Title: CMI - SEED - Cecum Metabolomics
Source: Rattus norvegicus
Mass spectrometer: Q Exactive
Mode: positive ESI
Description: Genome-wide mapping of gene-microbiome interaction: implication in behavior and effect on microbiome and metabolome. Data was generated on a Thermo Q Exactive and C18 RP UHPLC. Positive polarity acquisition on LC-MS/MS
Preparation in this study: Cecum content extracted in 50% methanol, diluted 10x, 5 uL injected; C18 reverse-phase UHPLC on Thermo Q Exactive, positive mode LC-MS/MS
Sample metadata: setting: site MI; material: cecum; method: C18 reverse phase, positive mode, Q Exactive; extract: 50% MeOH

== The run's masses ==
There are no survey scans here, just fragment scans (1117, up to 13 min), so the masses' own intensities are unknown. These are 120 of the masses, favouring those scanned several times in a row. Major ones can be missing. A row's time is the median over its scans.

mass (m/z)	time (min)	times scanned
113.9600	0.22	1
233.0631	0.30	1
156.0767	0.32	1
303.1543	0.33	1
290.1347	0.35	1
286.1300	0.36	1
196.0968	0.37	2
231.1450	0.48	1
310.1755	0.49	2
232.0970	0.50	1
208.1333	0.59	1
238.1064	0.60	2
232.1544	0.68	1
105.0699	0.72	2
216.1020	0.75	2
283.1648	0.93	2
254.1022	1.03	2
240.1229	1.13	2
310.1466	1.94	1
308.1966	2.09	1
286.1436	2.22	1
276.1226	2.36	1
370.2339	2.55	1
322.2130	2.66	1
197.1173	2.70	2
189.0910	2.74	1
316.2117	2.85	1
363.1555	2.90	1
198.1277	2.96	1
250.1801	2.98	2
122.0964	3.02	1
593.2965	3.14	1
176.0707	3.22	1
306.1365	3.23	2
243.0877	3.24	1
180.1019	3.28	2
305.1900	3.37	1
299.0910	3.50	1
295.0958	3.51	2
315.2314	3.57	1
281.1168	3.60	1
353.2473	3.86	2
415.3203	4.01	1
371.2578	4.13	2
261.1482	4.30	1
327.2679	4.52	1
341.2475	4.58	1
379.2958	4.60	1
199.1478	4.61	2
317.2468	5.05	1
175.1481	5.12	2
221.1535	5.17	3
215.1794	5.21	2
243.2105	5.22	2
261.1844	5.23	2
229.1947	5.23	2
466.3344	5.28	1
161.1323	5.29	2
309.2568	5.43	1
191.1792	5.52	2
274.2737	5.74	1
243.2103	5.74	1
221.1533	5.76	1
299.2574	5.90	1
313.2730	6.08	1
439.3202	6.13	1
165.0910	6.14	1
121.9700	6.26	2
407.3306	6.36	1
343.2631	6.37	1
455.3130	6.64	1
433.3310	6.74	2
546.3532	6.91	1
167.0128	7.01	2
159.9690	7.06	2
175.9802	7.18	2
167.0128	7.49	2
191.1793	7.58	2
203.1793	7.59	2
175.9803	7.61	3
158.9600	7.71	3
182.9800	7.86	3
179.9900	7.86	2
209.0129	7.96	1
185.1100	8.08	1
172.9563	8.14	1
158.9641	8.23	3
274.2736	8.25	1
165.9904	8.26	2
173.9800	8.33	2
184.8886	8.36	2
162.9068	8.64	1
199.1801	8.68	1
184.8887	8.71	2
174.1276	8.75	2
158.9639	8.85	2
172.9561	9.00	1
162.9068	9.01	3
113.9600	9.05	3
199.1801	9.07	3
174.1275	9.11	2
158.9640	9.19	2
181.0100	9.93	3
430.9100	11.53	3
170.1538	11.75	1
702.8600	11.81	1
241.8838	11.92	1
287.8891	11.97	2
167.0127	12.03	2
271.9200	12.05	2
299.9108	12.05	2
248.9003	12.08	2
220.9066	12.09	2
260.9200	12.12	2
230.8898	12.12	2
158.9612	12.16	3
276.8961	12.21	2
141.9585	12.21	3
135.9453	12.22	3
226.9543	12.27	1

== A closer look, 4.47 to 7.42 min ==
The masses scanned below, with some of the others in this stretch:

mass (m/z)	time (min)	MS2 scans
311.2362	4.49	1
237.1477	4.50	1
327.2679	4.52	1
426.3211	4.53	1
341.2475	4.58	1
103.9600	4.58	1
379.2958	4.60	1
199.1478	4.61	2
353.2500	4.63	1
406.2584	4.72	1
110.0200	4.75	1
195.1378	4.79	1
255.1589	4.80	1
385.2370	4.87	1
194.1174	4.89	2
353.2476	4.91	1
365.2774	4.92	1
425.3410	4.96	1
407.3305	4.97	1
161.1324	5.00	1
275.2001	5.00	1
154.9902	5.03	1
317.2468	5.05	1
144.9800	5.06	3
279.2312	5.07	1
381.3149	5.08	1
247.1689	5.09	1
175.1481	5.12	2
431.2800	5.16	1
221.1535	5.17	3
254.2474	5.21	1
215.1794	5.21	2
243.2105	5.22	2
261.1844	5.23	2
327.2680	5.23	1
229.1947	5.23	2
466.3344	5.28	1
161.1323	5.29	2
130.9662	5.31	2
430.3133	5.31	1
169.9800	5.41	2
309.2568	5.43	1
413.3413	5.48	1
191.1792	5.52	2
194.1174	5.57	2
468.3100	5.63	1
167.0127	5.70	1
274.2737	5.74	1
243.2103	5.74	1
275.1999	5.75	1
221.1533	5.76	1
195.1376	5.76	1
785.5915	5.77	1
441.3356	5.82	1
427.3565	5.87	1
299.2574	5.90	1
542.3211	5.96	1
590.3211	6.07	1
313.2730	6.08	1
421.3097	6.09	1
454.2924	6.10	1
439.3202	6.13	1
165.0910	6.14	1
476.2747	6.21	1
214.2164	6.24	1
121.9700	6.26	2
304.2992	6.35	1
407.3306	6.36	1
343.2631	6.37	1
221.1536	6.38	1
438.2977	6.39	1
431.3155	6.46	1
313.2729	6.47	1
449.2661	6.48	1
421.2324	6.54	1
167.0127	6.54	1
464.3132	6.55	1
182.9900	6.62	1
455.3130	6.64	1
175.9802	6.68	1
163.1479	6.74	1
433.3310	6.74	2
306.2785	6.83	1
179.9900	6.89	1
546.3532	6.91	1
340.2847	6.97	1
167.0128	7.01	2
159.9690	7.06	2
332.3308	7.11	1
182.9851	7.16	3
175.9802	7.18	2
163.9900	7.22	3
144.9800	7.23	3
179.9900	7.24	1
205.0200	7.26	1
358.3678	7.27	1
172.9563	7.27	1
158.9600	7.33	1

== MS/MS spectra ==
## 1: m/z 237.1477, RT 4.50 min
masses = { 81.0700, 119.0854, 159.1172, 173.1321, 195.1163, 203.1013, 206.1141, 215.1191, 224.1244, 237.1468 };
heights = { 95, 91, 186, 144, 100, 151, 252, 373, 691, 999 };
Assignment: Precursor loses CH2O2 + H2O to 173.1321. Low-mass fragments fit 173.1321 C13H17+, 159.1172 C12H15+, 119.0854 C9H11+, 81.0700 C6H9+.

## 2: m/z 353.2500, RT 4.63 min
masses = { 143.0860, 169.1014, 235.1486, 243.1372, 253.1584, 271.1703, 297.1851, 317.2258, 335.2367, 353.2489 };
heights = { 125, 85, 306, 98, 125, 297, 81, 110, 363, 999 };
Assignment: Ion formula probably C24H33O2+. (p = 0.80).
Peaks:
143.0860 = C11H11+
169.1014 = C13H13+
235.1486 = C18H19+
243.1372 = C16H19O2+
253.1584 = C18H21O+
297.1851 = C20H25O2+ loss of C4H8
317.2258 = C24H29+ loss of 2 H2O
335.2367 = C24H31O+ loss of H2O
353.2489 = precursor

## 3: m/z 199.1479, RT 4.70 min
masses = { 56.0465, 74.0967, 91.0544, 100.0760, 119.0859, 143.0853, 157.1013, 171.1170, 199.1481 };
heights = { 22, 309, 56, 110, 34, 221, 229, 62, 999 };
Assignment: Ion formula probably C15H19+. Possibly formed in the source. (p = 0.64).
Peaks:
91.0544 = C7H7+
119.0859 = C9H11+ loss of C6H8
143.0853 = C11H11+ loss of C4H8
157.1013 = C12H13+ loss of C3H6
171.1170 = C13H15+ loss of C2H4
199.1481 = precursor

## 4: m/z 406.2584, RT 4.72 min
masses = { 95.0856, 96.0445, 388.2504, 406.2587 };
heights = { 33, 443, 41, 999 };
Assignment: Composition C23H36NO5+; not identified further. (p = 0.98).
Peaks:
95.0856 = C7H11+
96.0445 = C5H6NO+
406.2587 = precursor

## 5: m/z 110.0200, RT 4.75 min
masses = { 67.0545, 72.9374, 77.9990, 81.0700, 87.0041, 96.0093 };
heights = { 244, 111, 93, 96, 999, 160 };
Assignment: Not annotated.

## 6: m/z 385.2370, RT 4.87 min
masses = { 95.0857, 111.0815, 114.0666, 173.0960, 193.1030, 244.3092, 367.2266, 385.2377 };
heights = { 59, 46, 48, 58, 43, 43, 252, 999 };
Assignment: Composition C24H33O4+; not identified further. (p = 0.98).
Peaks:
95.0857 = C7H11+
173.0960 = C12H13O+
367.2266 = C24H31O3+ loss of H2O
385.2377 = precursor

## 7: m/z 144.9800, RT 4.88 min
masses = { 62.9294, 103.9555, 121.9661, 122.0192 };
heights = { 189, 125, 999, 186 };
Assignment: Reads as inorganic or metal-containing ion. (p = 0.80)

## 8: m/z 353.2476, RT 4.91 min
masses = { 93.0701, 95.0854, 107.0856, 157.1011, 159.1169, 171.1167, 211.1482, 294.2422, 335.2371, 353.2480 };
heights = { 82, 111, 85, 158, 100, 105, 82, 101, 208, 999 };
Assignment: Composition C24H33O2+; not identified further. (p = 0.99). Likely class: Steroids and steroid derivatives.
Peaks:
93.0701 = C7H9+
95.0854 = C7H11+
107.0856 = C8H11+
157.1011 = C12H13+
159.1169 = C12H15+
171.1167 = C13H15+
211.1482 = C16H19+
335.2371 = C24H31O+ loss of H2O
353.2480 = precursor

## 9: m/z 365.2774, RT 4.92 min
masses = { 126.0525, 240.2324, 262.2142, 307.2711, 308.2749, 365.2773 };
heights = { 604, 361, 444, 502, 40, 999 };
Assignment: Lauramidopropyl betaine, CCCCCCCCCCCC(=O)NCCC[N+](C)(C)CC(=O)[O-] or a close isomer (C19H38N2O3, [M+Na]+). (p = 0.94). Likely class: Carboxylic acids and derivatives.
Peaks:
126.0525 = C4H9NNaO2+
240.2324 = C15H30NO+
262.2142 = C15H29NNaO+
307.2711 = C17H36N2NaO+ loss of C2H2O2
365.2773 = precursor

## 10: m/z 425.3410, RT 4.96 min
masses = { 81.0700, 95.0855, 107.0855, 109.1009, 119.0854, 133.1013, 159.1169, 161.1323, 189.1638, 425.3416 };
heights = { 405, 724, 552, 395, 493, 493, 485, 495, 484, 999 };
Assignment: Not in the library, but it fragments like a known compound (CC(=CCCC(C)C1CCC2(C)C3=CCC4C(C)(C)C(=O)CCC4(C)C3CCC12C)C(=O)O) offset by -30.0106 = -CH2O. That gives C29H44O2 ([M+H]+). The scaffold is a hypothesis.
Peaks:
81.0700 = C6H9+
95.0855 = C7H11+
107.0855 = C8H11+
109.1009 = C8H13+
119.0854 = C9H11+
133.1013 = C10H13+
159.1169 = C12H15+
161.1323 = C12H17+
189.1638 = C14H21+
425.3416 = precursor

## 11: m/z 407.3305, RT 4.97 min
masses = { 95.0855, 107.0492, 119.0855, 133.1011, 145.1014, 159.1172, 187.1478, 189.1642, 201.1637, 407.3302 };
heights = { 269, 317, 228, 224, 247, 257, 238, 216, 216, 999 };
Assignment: Elutes with scan 10, and together they fit one molecule, C29H44O2, as [M+H]+ there and [M+H-H2O]+ here. The ion is then C29H43O+.
Peaks:
95.0855 = C7H11+
107.0492 = C7H7O+
119.0855 = C9H11+
133.1011 = C10H13+
145.1014 = C11H13+
159.1172 = C12H15+
187.1478 = C14H19+
189.1642 = C14H21+
201.1637 = C15H21+
407.3302 = precursor

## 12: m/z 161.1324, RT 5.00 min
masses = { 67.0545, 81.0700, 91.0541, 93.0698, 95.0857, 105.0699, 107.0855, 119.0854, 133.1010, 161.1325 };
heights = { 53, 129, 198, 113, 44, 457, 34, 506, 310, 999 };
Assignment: Composition C12H17+; not identified further. (p = 0.99).
Peaks:
67.0545 = C5H7+ loss of C7H10
81.0700 = C6H9+ loss of C6H8
91.0541 = C7H7+ loss of C5H10
93.0698 = C7H9+ loss of C5H8
95.0857 = C7H11+ loss of C5H6
105.0699 = C8H9+ loss of C4H8
107.0855 = C8H11+ loss of C4H6
119.0854 = C9H11+ loss of C3H6
133.1010 = C10H13+ loss of C2H4
161.1325 = precursor

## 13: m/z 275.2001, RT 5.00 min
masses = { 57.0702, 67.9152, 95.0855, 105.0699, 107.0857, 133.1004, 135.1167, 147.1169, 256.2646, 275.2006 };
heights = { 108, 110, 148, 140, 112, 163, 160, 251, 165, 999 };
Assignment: Composition C18H27O2+; not identified further. (p = 0.97).
Structure candidates for C18H26O2 [M+H]+, most likely first:
11% CC(=O)CCC=C(C)C=CC1C(C)=CC(=O)CC1(C)C
9% (5alpha)-Estrane-3,17-dione, CC12CCC3C4CCC(=O)CC4CCC3C1CCC2=O
4% 3-cyclopentyl-3-(2,3,5,6-tetramethylphenyl)propanoic acid, Cc1cc(C)c(C)c(C(CC(=O)O)C2CCCC2)c1C
76% not listed
Peaks:
57.0702 = C4H9+
95.0855 = C7H11+
105.0699 = C8H9+
107.0857 = C8H11+
133.1004 = C10H13+
135.1167 = C10H15+
147.1169 = C11H15+
275.2006 = precursor

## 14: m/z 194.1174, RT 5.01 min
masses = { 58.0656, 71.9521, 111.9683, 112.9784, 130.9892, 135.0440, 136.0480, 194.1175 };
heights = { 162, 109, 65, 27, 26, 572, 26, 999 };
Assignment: Likely formula C11H16NO2 ([M]+, ion C11H16NO2+). (p = 0.80).
Structure candidates for C11H16NO2 [M]+, most likely first:
48% (4-carboxyphenyl)methyl-trimethylazanium, C[N+](C)(C)Cc1ccc(C(=O)O)cc1
3% (3-carboxyphenyl)methyl-trimethylazanium, C[N+](C)(C)Cc1cccc(C(=O)O)c1
49% not listed
Peaks:
58.0656 = C3H8N+
135.0440 = C8H7O2+ loss of C3H9N
194.1175 = precursor

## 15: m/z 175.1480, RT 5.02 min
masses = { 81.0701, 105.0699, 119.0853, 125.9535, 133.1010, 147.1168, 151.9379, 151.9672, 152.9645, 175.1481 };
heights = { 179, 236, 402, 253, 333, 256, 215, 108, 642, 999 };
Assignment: Composition C13H19+; not identified further. This scan alone may not settle the call.

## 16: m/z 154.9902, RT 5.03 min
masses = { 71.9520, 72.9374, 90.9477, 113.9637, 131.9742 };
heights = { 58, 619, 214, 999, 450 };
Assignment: Reads as inorganic or metal-containing ion. (p = 0.80)

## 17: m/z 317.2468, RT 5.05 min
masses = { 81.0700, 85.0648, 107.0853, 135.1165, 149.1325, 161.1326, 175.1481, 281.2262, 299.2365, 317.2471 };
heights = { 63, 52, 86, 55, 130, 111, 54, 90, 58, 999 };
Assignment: Likely formula C21H32O2 ([M+H]+, ion C21H33O2+). (p = 0.93). Likely class: Steroids and steroid derivatives.
Peaks:
81.0700 = C6H9+
85.0648 = C5H9O+
107.0853 = C8H11+
135.1165 = C10H15+
149.1325 = C11H17+
161.1326 = C12H17+
175.1481 = C13H19+
281.2262 = C21H29+ loss of 2 H2O
299.2365 = C21H31O+ loss of H2O
317.2471 = precursor

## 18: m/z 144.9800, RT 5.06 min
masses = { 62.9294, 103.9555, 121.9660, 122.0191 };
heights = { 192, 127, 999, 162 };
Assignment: Reads as inorganic or metal-containing ion. (p = 0.80)

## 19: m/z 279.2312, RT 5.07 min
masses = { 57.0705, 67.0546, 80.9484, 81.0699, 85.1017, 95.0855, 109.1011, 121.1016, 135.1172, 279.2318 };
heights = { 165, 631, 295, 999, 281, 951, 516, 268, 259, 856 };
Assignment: Composition C18H31O2+; not identified further. (p = 1.00).
Peaks:
57.0705 = C4H9+
67.0546 = C5H7+
81.0699 = C6H9+
85.1017 = C6H13+
95.0855 = C7H11+
109.1011 = C8H13+
121.1016 = C9H13+
135.1172 = C10H15+
279.2318 = precursor

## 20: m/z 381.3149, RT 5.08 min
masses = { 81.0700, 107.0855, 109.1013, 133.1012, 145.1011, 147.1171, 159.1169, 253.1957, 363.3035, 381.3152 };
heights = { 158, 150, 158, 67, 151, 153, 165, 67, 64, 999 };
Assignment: Composition C27H41O+; not identified further. (p = 1.00). Likely class: Steroids and steroid derivatives.
Peaks:
81.0700 = C6H9+
107.0855 = C8H11+
109.1013 = C8H13+
133.1012 = C10H13+
145.1011 = C11H13+
147.1171 = C11H15+
159.1169 = C12H15+
253.1957 = C19H25+
363.3035 = C27H39+ loss of H2O
381.3152 = precursor

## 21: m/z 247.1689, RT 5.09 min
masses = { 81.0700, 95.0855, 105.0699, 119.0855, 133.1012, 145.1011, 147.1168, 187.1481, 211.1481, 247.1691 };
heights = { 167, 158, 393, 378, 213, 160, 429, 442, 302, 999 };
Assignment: Composition C16H23O2+; not identified further. (p = 1.00).
Peaks:
81.0700 = C6H9+
95.0855 = C7H11+
105.0699 = C8H9+
119.0855 = C9H11+
133.1012 = C10H13+
145.1011 = C11H13+
147.1168 = C11H15+
187.1481 = C14H19+ loss of C2H4O2
211.1481 = C16H19+ loss of 2 H2O
247.1691 = precursor

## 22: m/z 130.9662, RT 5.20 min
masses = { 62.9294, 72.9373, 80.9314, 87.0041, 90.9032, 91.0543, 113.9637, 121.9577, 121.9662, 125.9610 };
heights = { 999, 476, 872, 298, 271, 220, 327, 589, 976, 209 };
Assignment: Reads as inorganic or metal-containing ion. (p = 0.80)

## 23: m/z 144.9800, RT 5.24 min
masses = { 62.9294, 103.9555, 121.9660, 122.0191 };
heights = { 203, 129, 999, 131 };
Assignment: Reads as inorganic or metal-containing ion. (p = 0.80)

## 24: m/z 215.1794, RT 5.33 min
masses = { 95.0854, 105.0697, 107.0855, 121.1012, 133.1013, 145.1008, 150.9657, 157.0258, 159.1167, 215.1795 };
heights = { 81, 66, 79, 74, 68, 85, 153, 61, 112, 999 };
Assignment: Ion formula probably C16H23+. (p = 0.77).
Peaks:
95.0854 = C7H11+
105.0697 = C8H9+
107.0855 = C8H11+
121.1012 = C9H13+ loss of C7H10
133.1013 = C10H13+ loss of C6H10
145.1008 = C11H13+ loss of C5H10
159.1167 = C12H15+ loss of C4H8
215.1795 = precursor

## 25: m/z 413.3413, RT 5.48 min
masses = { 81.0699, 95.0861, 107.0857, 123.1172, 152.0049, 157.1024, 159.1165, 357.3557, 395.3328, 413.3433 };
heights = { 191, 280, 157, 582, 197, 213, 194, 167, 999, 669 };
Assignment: Likely formula C28H44O2 ([M+H]+, ion C28H45O2+).

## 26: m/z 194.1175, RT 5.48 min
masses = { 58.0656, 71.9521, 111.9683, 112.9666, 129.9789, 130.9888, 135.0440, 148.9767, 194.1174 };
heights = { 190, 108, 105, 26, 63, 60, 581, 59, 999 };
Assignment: Likely formula C11H16NO2 ([M]+, ion C11H16NO2+). (p = 0.74).
Structure candidates for C11H16NO2 [M]+, most likely first:
53% (4-carboxyphenyl)methyl-trimethylazanium, C[N+](C)(C)Cc1ccc(C(=O)O)cc1
47% not listed
Peaks:
58.0656 = C3H8N+
135.0440 = C8H7O2+ loss of C3H9N
194.1174 = precursor

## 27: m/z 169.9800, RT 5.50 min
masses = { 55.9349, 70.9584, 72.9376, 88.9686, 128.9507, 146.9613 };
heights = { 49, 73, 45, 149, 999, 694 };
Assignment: Reads as inorganic or metal-containing ion. (p = 0.80)

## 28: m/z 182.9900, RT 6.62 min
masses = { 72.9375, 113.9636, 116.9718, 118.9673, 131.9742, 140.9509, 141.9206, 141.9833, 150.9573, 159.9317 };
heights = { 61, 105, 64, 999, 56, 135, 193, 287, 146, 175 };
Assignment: Reads as inorganic or metal-containing ion. (p = 0.80)

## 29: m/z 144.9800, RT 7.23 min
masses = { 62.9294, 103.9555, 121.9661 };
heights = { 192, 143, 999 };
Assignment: Reads as inorganic or metal-containing ion. This scan alone may not settle the call. (p = 0.78)

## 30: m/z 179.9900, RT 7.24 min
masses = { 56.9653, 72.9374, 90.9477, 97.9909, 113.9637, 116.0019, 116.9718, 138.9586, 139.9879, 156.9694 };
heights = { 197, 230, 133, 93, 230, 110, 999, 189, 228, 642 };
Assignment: Reads as inorganic or metal-containing ion. (p = 0.80)

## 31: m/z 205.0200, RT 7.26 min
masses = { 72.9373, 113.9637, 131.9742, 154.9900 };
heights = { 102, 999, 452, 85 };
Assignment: Reads as inorganic or metal-containing ion. (p = 0.80)

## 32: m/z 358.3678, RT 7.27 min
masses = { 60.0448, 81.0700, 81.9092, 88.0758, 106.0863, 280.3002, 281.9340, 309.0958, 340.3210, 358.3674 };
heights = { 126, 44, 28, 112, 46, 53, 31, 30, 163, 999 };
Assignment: Composition C22H48NO2+; not identified further. This scan alone may not settle the call. (p = 0.94).
Structure candidates, most likely first:
14% behenic-acid, CCCCCCCCCCCCCCCCCCCCCC(=O)O as [M+NH4]+
3% 1-(dimethylamino)-3,7,11,15-tetramethylhexadecane-2,3-diol, CC(C)CCCC(C)CCCC(C)CCCC(C)(O)C(O)CN(C)C as [M+H]+
83% not listed
Peaks:
60.0448 = C2H6NO+
81.0700 = C6H9+
88.0758 = C4H10NO+
106.0863 = C4H12NO2+
280.3002 = C19H38N+
358.3674 = precursor

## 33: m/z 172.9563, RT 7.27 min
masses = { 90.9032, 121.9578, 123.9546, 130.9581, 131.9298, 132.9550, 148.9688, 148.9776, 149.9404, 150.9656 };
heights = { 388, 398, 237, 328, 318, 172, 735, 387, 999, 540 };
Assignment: Reads as inorganic or metal-containing ion. (p = 0.80)

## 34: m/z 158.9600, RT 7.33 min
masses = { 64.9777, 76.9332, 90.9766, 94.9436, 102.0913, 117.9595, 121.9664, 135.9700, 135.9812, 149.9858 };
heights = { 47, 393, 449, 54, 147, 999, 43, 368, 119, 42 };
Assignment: Reads as inorganic or metal-containing ion. (p = 0.80)

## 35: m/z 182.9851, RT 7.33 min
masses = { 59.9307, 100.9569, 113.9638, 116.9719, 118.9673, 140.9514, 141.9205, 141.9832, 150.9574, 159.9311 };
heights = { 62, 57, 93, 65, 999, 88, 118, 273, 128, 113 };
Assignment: Reads as inorganic or metal-containing ion. (p = 0.80)

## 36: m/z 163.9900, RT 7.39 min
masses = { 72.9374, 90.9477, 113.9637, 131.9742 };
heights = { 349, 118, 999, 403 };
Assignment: Reads as inorganic or metal-containing ion. (p = 0.80)

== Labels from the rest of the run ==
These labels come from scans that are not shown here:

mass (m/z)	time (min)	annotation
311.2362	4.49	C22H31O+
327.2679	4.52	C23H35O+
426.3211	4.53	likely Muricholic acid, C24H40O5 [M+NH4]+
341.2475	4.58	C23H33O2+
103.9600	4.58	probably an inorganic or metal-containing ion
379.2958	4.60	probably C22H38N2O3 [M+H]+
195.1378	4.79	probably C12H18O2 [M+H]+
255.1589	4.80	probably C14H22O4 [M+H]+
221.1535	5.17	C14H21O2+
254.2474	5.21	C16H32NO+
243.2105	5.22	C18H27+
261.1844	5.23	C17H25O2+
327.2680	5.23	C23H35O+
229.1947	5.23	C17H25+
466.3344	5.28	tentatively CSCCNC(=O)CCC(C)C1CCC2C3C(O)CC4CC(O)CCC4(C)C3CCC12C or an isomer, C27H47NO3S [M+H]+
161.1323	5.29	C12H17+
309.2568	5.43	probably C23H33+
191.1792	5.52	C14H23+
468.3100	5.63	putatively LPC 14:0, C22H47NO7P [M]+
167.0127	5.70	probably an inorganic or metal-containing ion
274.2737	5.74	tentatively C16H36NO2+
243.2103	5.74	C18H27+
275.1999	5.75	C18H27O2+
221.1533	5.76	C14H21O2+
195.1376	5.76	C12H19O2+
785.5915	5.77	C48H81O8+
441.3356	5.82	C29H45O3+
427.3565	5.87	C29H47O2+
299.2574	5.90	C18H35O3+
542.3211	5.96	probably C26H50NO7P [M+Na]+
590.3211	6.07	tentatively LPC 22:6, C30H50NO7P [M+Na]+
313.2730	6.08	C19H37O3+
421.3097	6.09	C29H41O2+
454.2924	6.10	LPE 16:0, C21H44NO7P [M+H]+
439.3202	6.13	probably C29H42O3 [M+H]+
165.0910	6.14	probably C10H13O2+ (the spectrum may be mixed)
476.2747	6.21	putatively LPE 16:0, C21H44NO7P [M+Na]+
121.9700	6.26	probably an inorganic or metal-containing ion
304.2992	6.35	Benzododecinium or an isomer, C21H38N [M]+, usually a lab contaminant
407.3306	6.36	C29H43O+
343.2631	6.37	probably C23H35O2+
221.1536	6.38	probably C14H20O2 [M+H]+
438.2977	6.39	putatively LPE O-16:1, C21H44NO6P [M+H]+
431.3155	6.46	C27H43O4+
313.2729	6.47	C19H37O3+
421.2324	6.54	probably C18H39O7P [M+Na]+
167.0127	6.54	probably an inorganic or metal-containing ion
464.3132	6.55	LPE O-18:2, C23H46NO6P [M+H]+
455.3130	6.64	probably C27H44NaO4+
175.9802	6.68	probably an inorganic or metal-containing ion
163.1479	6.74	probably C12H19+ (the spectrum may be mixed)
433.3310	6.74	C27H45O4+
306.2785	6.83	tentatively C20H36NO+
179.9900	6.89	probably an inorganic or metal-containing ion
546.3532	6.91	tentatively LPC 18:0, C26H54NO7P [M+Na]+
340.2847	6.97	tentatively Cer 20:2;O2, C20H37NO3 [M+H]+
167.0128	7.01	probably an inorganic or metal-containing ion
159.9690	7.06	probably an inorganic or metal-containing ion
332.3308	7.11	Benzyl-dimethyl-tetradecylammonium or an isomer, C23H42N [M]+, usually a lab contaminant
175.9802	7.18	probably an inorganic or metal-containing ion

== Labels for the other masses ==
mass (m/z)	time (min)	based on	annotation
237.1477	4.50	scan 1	not assigned
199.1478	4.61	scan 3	tentatively C15H19+
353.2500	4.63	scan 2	tentatively C24H33O2+
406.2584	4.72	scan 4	C23H36NO5+
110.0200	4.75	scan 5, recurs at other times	not assigned (perhaps background, or a peak's tail)
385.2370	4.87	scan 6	C24H33O4+
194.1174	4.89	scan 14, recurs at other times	probably C11H16NO2 [M]+ (perhaps background, or a peak's tail)
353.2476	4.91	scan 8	C24H33O2+
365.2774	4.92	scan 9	Lauramidopropyl betaine or an isomer, C19H38N2O3 [M+Na]+, usually a lab contaminant
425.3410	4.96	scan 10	probably C29H44O2 [M+H]+
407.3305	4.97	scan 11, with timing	probably [M+H-H2O]+ of the molecule that gives 425.3410 (C29H44O2)
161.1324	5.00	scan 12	C12H17+
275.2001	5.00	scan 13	C18H27O2+
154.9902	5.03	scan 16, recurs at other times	probably an inorganic or metal-containing ion (perhaps background, or a peak's tail)
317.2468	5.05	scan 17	probably C21H32O2 [M+H]+
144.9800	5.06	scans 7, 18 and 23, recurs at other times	probably an inorganic or metal-containing ion (perhaps background, or a peak's tail)
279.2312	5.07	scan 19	C18H31O2+
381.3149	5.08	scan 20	C27H41O+
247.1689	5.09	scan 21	C16H23O2+
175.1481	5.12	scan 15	probably C13H19+
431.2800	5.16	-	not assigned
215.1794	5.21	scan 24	tentatively C16H23+
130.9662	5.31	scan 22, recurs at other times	probably an inorganic or metal-containing ion (perhaps background, or a peak's tail)
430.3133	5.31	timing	probably [M+H-2H2O]+ of the molecule that gives 466.3344 (C27H47NO3S)
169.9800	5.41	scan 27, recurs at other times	probably an inorganic or metal-containing ion (perhaps background, or a peak's tail)
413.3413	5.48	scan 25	probably C28H44O2 [M+H]+
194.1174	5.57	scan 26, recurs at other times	probably C11H16NO2 [M]+ (perhaps background, or a peak's tail)
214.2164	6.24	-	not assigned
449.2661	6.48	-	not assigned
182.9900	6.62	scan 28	probably an inorganic or metal-containing ion
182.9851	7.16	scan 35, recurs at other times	probably an inorganic or metal-containing ion (perhaps background, or a peak's tail)
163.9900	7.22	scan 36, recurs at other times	probably an inorganic or metal-containing ion (perhaps background, or a peak's tail)
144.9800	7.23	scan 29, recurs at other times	probably an inorganic or metal-containing ion (perhaps background, or a peak's tail)
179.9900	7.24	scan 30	probably an inorganic or metal-containing ion
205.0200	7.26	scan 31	probably an inorganic or metal-containing ion
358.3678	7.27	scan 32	probably C22H48NO2+
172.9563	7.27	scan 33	probably an inorganic or metal-containing ion
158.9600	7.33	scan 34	probably an inorganic or metal-containing ion

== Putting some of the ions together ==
- At 4.96 min, 2 masses probably come from one molecule, C29H44O2: 425.3410 [M+H]+ and 407.3305 [M+H-H2O]+.
- At 5.28 min, 2 masses probably come from one molecule, tentatively CSCCNC(=O)CCC(C)C1CCC2C3C(O)CC4CC(O)CCC4(C)C3CCC12C or an isomer (C27H47NO3S): 466.3344 [M+H]+ and 430.3133 [M+H-2H2O]+.